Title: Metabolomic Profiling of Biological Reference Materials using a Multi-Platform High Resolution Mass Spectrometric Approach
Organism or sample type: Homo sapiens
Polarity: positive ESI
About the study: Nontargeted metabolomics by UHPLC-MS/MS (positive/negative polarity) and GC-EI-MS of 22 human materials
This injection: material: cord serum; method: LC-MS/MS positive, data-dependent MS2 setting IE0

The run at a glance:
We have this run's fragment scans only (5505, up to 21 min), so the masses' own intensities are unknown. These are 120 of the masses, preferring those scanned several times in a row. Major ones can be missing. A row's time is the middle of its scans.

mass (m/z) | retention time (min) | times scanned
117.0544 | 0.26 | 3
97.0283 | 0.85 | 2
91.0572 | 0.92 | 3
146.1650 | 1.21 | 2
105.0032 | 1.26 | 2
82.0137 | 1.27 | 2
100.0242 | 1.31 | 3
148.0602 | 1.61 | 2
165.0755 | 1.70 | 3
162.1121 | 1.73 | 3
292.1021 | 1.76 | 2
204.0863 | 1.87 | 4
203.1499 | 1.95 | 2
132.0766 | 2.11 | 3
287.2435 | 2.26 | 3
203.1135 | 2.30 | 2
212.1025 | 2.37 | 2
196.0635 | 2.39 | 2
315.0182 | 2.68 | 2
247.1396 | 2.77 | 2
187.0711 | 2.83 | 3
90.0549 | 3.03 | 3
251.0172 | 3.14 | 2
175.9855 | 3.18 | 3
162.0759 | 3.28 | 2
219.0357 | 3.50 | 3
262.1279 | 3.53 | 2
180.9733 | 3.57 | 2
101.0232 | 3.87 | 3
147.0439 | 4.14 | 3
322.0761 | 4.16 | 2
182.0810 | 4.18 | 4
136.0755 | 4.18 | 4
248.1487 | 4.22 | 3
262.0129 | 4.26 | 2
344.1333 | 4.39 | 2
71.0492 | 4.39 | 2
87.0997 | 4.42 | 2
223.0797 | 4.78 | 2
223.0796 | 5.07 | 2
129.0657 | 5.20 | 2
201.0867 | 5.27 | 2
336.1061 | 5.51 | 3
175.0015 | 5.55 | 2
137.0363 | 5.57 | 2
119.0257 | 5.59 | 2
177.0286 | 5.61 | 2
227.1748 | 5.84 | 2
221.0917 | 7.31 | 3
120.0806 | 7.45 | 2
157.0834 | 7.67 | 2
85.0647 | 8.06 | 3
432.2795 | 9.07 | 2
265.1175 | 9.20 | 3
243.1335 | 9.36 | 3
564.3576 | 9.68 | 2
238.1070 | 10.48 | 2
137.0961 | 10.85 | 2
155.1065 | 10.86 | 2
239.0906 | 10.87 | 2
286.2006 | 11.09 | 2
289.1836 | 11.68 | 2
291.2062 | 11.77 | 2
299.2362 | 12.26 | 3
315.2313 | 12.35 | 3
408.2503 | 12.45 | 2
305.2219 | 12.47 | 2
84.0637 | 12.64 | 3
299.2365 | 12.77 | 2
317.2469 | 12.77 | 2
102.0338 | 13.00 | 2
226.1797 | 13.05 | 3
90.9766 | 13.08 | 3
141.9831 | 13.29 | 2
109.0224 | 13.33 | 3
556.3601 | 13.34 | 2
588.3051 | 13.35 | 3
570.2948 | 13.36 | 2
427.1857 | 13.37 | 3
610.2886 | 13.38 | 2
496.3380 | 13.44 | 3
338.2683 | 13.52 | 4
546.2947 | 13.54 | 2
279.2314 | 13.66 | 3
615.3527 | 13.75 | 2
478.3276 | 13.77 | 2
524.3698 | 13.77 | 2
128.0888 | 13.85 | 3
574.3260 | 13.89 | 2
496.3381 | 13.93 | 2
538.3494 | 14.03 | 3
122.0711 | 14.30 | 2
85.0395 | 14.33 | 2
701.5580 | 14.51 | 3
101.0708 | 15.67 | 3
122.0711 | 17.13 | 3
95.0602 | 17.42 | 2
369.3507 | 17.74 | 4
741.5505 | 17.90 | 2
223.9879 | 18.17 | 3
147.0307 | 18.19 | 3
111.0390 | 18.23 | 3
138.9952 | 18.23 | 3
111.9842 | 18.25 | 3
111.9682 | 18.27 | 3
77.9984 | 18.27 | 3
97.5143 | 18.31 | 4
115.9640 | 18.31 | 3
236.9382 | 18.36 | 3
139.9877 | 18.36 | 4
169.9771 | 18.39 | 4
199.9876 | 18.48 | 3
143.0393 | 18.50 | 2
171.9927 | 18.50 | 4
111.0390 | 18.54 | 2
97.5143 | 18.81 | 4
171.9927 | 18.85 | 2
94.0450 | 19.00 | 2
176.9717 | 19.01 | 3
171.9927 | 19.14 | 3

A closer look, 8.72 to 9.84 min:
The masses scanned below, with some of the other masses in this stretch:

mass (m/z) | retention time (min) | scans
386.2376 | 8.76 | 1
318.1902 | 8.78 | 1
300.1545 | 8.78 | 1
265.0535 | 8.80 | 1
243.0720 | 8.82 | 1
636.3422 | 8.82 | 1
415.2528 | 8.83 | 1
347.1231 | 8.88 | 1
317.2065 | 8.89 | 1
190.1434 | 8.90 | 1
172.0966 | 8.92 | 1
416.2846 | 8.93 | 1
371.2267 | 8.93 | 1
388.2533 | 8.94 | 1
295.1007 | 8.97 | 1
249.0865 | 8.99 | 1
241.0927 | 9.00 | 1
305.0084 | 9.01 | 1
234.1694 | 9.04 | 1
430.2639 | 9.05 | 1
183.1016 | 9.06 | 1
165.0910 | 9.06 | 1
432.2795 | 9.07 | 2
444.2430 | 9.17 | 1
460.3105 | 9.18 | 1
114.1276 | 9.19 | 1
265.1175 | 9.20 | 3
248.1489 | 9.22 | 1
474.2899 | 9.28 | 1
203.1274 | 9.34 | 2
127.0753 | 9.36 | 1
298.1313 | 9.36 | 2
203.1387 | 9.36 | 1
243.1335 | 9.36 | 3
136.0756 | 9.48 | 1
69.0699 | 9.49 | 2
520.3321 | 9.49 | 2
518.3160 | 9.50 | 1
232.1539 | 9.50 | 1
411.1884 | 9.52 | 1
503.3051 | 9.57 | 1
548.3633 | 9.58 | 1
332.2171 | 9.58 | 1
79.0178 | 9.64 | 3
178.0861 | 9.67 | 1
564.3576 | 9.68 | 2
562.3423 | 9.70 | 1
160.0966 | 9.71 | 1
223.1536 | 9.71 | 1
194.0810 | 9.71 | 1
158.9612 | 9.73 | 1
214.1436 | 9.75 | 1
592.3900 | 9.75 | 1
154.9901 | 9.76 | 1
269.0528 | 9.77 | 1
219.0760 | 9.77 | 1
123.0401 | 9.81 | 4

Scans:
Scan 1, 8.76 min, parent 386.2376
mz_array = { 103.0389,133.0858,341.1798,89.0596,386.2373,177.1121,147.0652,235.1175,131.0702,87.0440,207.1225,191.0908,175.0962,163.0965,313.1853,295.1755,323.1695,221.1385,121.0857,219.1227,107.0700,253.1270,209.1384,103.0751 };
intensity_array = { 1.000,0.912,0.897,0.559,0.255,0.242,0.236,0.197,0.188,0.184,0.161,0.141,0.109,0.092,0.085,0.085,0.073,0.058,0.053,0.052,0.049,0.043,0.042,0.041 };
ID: Likely formula C16H32O9 ([M+NH4]+, ion C16H36NO9+). Confidence 0.97.
Candidates for C16H32O9 [M+NH4]+, with the chance of each:
  0.14 CCOC(=O)COCCOCCOCCOCCOCCOCCO
  0.86 other

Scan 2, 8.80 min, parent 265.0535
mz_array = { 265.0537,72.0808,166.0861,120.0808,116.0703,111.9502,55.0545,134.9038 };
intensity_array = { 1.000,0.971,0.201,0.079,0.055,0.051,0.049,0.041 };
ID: Ion formula C8H10N4NaO5+; adduct and structure open. Another ion of the same compound would help confirm this.

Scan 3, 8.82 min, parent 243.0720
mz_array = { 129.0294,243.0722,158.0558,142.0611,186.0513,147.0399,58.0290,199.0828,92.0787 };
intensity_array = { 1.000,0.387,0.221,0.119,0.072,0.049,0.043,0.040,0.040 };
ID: Likely formula C8H10N4O5 ([M+H]+, ion C8H11N4O5+). Confidence 0.86.

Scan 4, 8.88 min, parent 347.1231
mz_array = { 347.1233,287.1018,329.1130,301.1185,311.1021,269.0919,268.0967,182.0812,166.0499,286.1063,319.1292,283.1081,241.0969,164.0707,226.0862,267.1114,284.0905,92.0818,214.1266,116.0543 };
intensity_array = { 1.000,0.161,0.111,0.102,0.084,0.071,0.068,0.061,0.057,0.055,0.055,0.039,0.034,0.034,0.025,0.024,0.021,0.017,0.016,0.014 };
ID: Likely formula C17H18N2O6 ([M+H]+, ion C17H19N2O6+). Confidence 0.78.

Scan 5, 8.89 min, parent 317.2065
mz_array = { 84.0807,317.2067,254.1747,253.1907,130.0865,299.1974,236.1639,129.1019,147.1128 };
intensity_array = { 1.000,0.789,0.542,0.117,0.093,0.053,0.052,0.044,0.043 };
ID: Likely formula C15H28N2O5 ([M+H]+, ion C15H29N2O5+). Confidence 0.98. Likely class: Carboxylic acids and derivatives.
Candidates for C15H28N2O5 [M+H]+, with the chance of each:
  0.34 9-[[(5S)-5-amino-5-carboxypentyl]amino]-9-oxononanoic acid, NC(CCCCNC(=O)CCCCCCCC(=O)O)C(=O)O
  0.13 9-[[(1S)-5-amino-1-carboxypentyl]amino]-9-oxononanoic acid, NCCCCC(NC(=O)CCCCCCCC(=O)O)C(=O)O (in silico)
  0.53 other

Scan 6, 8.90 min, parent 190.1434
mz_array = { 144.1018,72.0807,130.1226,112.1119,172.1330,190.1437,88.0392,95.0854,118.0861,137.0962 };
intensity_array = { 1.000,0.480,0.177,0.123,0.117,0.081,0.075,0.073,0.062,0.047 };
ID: Ion formula C9H20NO3+; adduct and structure open. Confidence 0.99. Likely class: Carboxylic acids and derivatives.

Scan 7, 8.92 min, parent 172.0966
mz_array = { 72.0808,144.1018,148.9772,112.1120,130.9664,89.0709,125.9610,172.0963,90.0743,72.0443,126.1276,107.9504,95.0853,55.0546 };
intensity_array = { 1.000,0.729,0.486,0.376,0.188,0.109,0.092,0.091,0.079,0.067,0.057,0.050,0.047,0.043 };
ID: Ion formula C8H14NO3+; adduct and structure open. Confidence 0.99.
Candidates for C8H15NO4 [M+H-H2O]+, with the chance of each:
  0.13 N-Lactoyl-valine (N-Lac-Val), CC(O)C(=O)NC(C(=O)O)C(C)C
  0.87 other

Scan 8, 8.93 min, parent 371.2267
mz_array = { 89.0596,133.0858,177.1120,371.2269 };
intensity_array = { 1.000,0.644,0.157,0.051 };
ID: Ion formula C16H35O9+; adduct and structure open. Confidence 0.99. Likely class: Organooxygen compounds.

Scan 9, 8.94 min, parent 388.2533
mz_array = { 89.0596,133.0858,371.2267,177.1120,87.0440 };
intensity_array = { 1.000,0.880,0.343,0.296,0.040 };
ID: [M+NH4]+ of C16H34O9: Octaethylene glycol, OCCOCCOCCOCCOCCOCCOCCOCCO. Confidence 0.91. Likely class: Organooxygen compounds.
Candidates for C16H34O9 [M+NH4]+, with the chance of each:
  0.91 Octaethylene glycol, OCCOCCOCCOCCOCCOCCOCCOCCO
  0.09 other

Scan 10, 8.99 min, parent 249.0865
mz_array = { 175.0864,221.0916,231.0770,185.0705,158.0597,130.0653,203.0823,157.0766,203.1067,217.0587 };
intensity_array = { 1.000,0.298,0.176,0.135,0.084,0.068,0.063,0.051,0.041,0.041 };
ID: Likely formula C12H12N2O4 ([M+H]+, ion C12H13N2O4+). Confidence 0.96.
Candidates for C12H12N2O4 [M+H]+, with the chance of each:
  0.45 2-formamido-3-(5-hydroxy-1H-indol-3-yl)propanoic acid, O=CNC(Cc1c[nH]c2ccc(O)cc12)C(=O)O
  0.03 O=CNC(CC1C(=O)Nc2ccccc21)C(=O)O (in silico)
  0.52 other

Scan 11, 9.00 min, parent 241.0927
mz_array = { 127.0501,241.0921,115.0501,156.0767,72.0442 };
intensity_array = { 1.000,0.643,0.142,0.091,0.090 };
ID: Likely formula C9H12N4O4 ([M+H]+, ion C9H13N4O4+). Confidence 0.99.

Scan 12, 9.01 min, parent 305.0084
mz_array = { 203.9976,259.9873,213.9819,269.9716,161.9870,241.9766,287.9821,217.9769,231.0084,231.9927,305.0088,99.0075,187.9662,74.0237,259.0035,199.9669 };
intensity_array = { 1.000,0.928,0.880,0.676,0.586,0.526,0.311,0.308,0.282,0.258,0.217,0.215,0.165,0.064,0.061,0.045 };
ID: Likely formula C11H10Cl2N2O4 ([M+H]+, ion C11H11Cl2N2O4+). Confidence 0.98.

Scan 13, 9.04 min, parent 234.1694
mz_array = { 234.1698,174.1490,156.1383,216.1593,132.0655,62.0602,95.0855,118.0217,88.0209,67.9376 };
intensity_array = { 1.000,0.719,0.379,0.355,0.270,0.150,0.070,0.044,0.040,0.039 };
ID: Likely formula C11H23NO4 ([M+H]+, ion C11H24NO4+). Confidence 0.99.
Candidates for C11H23NO4 [M+H]+, with the chance of each:
  0.10 CCCCCC(O)C(CC(=O)O)NCCO (in silico)
  0.90 other

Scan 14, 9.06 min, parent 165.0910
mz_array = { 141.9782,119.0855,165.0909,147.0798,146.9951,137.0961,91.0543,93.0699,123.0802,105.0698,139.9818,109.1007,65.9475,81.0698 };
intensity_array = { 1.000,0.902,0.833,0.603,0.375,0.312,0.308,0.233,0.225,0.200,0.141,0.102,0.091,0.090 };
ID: Ion formula C10H13O2+; adduct and structure open. Confidence 1.00.

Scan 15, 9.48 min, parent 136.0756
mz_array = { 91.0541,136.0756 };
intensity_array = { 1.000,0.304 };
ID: Ion formula C8H10NO+; adduct and structure open. A better scan would help confirm this. Confidence 0.98.

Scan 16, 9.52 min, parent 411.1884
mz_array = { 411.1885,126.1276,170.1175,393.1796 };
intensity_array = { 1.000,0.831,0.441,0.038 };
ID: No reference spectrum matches. Tentative formulas, best first: C21H26F3N2O3+, score 0.84; C16H32N2O8P+, score 0.09. If right, neutral C21H25F3N2O3, [M+H]+. Low-mass fragments fit 170.1175 C9H16NO2+, 126.1276 C8H16N+.

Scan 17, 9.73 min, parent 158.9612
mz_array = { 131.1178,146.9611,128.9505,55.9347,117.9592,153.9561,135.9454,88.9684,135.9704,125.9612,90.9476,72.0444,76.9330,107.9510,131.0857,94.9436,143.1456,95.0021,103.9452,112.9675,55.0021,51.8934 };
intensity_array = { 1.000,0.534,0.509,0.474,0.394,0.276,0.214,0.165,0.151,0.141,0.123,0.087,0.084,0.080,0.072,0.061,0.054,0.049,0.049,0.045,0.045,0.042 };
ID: Reads as inorganic or metal-containing ion. Confidence 0.80.

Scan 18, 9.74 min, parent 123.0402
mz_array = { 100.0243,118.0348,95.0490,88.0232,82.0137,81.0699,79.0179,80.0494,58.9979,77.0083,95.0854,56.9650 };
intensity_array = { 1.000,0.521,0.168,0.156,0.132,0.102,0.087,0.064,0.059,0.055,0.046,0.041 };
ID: Probably not a sample metabolite as such: magnesium adduct ion, MgC4H7N2O+. Confidence 0.92.

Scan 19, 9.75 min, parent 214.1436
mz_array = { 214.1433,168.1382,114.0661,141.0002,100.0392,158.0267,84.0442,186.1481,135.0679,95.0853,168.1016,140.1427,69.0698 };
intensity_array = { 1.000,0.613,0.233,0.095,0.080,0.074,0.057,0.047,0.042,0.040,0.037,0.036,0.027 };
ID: Likely formula C11H19NO3 ([M+H]+, ion C11H20NO3+). Confidence 0.82. Likely class: Carboxylic acids and derivatives.

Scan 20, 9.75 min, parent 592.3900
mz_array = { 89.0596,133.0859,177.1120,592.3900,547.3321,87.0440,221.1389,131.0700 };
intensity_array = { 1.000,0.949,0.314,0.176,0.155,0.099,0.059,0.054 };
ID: Likely formula C26H54O13 ([M+NH4]+, ion C26H58NO13+). Confidence 0.77. Likely class: Organooxygen compounds.
Candidates for C26H54O13 [M+NH4]+, with the chance of each:
  0.43 CCOCCOCCOCCOCCOCCOCCOCCOCCOCCOCCOCCOCCO
  0.05 OCCOCCOCCOCCOCCOCCCCOCCOCCOCCOCCOCCOCCO
  0.52 other

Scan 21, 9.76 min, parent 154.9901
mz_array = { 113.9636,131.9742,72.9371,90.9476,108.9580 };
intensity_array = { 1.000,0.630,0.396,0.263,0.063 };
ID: Reads as inorganic or metal-containing ion. Confidence 0.80.

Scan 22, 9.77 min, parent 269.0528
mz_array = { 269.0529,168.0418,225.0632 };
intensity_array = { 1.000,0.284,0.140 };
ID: Best ion formula, uncertain: C12H10N2NaO4+. Confidence 0.52.

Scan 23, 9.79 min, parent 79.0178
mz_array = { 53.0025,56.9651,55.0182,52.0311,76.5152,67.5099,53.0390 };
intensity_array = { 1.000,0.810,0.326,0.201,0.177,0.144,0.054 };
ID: Ion formula C5H3O+; adduct and structure open. May be an in-source fragment.

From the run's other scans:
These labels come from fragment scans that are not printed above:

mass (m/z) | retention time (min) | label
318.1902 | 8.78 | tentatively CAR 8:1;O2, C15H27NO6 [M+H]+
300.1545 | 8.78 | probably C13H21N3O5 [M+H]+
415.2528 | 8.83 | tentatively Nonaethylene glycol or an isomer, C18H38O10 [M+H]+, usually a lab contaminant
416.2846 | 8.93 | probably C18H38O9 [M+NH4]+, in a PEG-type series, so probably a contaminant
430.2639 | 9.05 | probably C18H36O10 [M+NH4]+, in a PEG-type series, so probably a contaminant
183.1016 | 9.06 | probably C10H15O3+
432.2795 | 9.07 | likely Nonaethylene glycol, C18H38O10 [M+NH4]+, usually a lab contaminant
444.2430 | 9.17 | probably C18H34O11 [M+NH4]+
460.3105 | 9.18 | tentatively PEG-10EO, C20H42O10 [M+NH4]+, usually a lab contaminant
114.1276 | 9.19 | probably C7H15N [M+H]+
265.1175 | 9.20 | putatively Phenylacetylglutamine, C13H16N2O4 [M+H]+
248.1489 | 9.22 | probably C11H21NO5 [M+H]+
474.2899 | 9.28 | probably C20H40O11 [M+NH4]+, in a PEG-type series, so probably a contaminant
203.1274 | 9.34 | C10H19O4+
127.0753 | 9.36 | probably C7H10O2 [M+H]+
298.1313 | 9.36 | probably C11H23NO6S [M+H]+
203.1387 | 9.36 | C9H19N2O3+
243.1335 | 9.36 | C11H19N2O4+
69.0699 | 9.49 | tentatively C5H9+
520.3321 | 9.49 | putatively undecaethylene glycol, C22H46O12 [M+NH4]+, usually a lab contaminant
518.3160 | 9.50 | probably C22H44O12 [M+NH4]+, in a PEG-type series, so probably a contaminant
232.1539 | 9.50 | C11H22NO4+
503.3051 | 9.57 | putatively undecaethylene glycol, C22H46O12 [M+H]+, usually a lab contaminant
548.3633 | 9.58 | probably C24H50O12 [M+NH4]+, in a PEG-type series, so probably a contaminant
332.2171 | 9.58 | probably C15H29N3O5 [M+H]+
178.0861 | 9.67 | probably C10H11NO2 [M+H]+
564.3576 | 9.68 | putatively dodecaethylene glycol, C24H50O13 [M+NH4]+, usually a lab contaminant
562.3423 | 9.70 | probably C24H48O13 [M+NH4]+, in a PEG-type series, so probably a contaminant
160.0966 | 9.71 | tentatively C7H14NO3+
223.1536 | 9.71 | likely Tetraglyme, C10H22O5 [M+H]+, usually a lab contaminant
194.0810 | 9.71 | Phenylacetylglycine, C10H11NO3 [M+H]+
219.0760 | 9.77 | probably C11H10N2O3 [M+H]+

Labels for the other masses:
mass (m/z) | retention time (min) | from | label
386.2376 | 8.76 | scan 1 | probably C16H32O9 [M+NH4]+, in a PEG-type series, so probably a contaminant
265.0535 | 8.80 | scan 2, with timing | probably [M+Na]+ of the molecule that gives 243.0720 (C8H10N4O5)
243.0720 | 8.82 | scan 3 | probably C8H10N4O5 [M+H]+
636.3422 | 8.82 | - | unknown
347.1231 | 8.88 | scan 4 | probably C17H18N2O6 [M+H]+
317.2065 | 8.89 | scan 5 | probably C15H28N2O5 [M+H]+
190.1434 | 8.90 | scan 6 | C9H20NO3+
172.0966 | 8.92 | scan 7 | C8H14NO3+
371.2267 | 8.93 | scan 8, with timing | probably [M+H]+ of the molecule that gives 388.2533 (Octaethylene glycol), usually a lab contaminant
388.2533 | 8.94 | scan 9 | Octaethylene glycol, C16H34O9 [M+NH4]+, usually a lab contaminant
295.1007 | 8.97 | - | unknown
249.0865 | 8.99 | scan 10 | probably C12H12N2O4 [M+H]+
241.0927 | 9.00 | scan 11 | probably C9H12N4O4 [M+H]+
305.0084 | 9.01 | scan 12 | probably C11H10Cl2N2O4 [M+H]+
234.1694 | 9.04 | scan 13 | probably C11H23NO4 [M+H]+
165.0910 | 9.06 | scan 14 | C10H13O2+
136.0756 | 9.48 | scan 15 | probably C8H10NO+
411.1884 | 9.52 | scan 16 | unknown
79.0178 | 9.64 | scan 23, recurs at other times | probably C5H3O+ (perhaps background, or a peak's tail)
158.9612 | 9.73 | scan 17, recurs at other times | probably an inorganic or metal-containing ion (perhaps background, or a peak's tail)
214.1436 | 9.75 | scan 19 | probably C11H19NO3 [M+H]+
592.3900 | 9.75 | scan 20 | probably C26H54O13 [M+NH4]+, in a PEG-type series, so probably a contaminant
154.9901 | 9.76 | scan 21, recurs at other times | probably an inorganic or metal-containing ion (perhaps background, or a peak's tail)
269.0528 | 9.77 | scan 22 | tentatively C12H10N2NaO4+
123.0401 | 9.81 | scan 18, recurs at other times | probably a magnesium adduct ion (perhaps background, or a peak's tail)

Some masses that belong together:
- At 8.82 min, 2 masses probably come from one molecule, C8H10N4O5: 243.0720 [M+H]+ and 265.0535 [M+Na]+.
- At 8.94 min, 2 masses probably come from one molecule, Octaethylene glycol (C16H34O9), usually a lab contaminant: 388.2533 [M+NH4]+ and 371.2267 [M+H]+.